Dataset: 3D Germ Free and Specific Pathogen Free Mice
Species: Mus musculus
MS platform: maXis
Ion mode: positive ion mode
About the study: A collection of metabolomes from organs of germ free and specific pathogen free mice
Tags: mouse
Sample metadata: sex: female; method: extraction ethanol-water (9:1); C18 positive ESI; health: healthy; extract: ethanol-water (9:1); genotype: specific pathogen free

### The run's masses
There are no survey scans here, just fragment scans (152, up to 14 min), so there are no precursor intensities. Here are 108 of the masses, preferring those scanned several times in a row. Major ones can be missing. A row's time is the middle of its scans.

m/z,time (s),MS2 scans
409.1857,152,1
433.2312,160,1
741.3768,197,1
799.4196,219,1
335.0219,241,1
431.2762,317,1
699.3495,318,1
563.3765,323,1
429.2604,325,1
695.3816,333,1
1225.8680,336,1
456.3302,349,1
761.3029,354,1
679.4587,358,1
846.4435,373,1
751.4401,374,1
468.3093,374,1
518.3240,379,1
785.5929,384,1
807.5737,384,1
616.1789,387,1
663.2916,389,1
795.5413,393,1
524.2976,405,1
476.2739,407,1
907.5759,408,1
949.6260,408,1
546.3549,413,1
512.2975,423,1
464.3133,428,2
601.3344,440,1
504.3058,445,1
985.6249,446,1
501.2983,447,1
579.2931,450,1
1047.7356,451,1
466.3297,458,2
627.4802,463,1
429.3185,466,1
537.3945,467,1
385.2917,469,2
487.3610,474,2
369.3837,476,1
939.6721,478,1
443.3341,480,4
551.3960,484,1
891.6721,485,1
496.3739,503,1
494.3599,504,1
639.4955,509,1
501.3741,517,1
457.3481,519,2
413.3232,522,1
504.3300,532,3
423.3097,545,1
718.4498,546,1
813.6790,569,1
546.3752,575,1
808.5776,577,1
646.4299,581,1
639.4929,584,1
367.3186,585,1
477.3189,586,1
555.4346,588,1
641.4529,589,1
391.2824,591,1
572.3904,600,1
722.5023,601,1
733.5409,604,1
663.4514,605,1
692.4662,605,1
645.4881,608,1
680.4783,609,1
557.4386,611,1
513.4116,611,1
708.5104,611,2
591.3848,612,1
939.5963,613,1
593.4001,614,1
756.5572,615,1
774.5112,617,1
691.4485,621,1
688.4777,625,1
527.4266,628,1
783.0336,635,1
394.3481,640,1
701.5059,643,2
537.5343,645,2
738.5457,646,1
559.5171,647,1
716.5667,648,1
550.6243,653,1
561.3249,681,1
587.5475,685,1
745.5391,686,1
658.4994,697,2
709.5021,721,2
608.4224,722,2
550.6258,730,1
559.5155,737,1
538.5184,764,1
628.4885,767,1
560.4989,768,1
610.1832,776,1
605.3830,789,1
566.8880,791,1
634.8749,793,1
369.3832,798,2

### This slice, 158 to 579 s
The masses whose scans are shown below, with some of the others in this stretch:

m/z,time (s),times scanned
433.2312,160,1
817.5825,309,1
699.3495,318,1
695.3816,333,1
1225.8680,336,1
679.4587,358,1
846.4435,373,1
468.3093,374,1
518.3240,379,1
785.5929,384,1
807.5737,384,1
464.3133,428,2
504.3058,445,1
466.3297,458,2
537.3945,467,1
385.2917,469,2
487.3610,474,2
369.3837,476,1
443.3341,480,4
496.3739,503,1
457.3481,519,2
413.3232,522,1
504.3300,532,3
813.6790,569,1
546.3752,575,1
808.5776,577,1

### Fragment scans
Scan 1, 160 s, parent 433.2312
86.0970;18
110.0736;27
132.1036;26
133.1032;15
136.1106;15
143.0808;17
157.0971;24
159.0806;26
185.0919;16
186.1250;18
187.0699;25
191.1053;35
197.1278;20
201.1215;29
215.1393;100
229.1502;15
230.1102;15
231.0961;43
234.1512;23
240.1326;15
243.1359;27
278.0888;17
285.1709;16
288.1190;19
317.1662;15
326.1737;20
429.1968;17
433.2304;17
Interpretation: Small ions: 143.0808 C6H11N2O2+, 86.0970 C5H12N+. Commonly read as 86.0970 (leucine or isoleucine immonium), though other structures fit.

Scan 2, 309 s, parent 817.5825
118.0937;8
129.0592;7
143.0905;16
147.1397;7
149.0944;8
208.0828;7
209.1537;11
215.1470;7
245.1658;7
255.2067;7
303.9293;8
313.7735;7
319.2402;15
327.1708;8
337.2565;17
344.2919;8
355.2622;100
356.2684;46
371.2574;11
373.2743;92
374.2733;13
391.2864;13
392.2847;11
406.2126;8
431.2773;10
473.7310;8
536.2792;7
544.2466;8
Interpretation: The ion is C48H81O10+. Confidence 0.99.
Peaks:
  431.2773: C26H39O5+
  391.2864: C24H39O4+
  373.2743: C24H37O3+
  371.2574: C24H35O3+
  355.2622: C24H35O2+
  337.2565: C17H37O6+
  319.2402: C24H31+
  209.1537: C13H21O2+

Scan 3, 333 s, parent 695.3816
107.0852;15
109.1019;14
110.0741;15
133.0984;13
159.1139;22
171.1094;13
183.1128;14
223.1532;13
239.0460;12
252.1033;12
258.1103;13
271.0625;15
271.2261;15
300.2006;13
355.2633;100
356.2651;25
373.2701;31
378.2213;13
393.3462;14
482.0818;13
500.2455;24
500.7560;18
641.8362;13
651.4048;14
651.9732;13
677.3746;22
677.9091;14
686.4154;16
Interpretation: Mass differences fit H2O to 677.3746. Small ions: 109.1019 C8H13+, 107.0852 C8H11+.

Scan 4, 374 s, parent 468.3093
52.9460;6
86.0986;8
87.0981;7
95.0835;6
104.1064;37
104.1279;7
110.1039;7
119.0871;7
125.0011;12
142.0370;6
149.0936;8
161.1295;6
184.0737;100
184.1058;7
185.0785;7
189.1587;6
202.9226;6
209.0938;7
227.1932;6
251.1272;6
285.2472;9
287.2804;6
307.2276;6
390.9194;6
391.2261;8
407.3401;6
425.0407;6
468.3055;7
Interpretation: LPC 14:0, C22H46NO7P, [M+H]+; lysophosphatidylcholine by its class-specific fragments. The spectrum gives chain length, not branching or attachment site.
Peaks:
  468.3055: C22H47NO7P+ precursor
  391.2261: C19H36O6P+
  307.2276: C19H31O3+
  251.1272: C14H19O4+
  209.0938: C8H18O4P+
  184.0737: C5H15NO4P+
  104.1064: C5H14NO+

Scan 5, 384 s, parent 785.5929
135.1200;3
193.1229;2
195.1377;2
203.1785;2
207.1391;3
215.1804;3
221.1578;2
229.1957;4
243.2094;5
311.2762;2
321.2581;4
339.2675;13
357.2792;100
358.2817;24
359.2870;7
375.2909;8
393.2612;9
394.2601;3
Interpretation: The ion is C48H81O8+. Confidence 1.00. Likely class: Steroids and steroid derivatives.
Peaks:
  393.2612: C23H37O5+
  375.2909: C24H39O3+
  357.2792: C24H37O2+
  339.2675: C24H35O+
  243.2094: C18H27+
  229.1957: C17H25+

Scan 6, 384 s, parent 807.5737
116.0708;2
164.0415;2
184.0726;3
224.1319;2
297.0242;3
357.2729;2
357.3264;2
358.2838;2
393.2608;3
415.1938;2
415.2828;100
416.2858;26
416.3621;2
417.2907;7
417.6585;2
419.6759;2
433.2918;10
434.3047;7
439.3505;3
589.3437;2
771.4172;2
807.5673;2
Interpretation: The ion is C48H80NaO8+. Confidence 0.97. Likely class: Steroids and steroid derivatives.
Peaks:
  807.5673: C48H80NaO8+ precursor
  433.2918: C24H42NaO5+

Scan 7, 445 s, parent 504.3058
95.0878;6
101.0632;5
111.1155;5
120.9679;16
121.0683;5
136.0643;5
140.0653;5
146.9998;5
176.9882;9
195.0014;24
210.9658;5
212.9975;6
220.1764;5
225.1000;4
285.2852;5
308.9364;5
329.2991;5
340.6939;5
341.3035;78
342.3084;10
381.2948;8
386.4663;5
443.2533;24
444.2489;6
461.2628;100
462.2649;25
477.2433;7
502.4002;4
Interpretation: Tentative: LPE 18:0 (C23H48NO7P, [M+Na]+). The spectrum gives chain length, not branching or attachment site. Belongs to lysophosphatidylethanolamine.
Peaks:
  461.2628: C21H43NaO7P+ (loss of C2H5N)
  443.2533: C21H41NaO6P+ (loss of C2H7NO)
  341.3035: C21H41O3+
  120.9679: C2H2O4P+

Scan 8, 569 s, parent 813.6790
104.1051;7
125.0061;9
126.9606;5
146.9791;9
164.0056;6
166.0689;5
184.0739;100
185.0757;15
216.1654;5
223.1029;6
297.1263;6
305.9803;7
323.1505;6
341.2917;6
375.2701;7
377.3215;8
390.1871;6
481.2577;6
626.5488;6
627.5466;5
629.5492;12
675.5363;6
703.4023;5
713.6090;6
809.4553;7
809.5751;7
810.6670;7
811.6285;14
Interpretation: A weak lead: SM 42:2;O2, C47H93N2O6P, [M+H]+. This scan alone may not settle the call. Confidence 0.61.
Peaks:
  627.5466: C38H76O4P+
  377.3215: C28H41+
  375.2701: C27H35O+
  184.0739: C5H15NO4P+

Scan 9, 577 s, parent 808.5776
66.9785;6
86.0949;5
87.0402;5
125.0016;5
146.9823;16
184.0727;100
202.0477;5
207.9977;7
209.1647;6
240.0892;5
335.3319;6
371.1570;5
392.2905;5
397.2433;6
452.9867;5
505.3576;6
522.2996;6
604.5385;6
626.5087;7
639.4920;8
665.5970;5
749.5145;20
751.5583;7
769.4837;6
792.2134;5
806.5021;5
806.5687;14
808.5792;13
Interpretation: Tentative composition C44H84NNaO8P+. Another ion of the same compound would help confirm this. Confidence 0.78.
Peaks:
  808.5792: C44H84NNaO8P+ precursor
  751.5583: C42H81NaO7P+ (loss of C2H3NO)
  335.3319: C23H43O+
  207.9977: C3H8NNaO6P+
  146.9823: C2H5NaO4P+
  66.9785: CNaO2+

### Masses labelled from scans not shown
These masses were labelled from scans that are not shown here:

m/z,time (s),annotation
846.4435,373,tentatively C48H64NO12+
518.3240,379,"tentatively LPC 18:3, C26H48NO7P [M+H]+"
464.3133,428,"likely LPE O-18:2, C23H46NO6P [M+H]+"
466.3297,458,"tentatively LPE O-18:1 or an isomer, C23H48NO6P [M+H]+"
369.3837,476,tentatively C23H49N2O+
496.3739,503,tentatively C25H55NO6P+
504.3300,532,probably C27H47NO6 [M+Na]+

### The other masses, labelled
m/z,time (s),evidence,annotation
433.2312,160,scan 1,unassigned
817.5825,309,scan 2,C48H81O10+
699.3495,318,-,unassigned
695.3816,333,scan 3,unassigned
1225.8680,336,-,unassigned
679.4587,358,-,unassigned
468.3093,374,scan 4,"LPC 14:0, C22H46NO7P [M+H]+"
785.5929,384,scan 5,C48H81O8+
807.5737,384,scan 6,C48H80NaO8+
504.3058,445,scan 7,"tentatively LPE 18:0 or an isomer, C23H48NO7P [M+Na]+"
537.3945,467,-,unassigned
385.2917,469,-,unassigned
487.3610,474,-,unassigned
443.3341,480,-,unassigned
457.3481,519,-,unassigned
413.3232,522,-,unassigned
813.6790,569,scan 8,"tentatively SM 42:2;O2, C47H93N2O6P [M+H]+"
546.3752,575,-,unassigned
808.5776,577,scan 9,tentatively C44H84NNaO8P+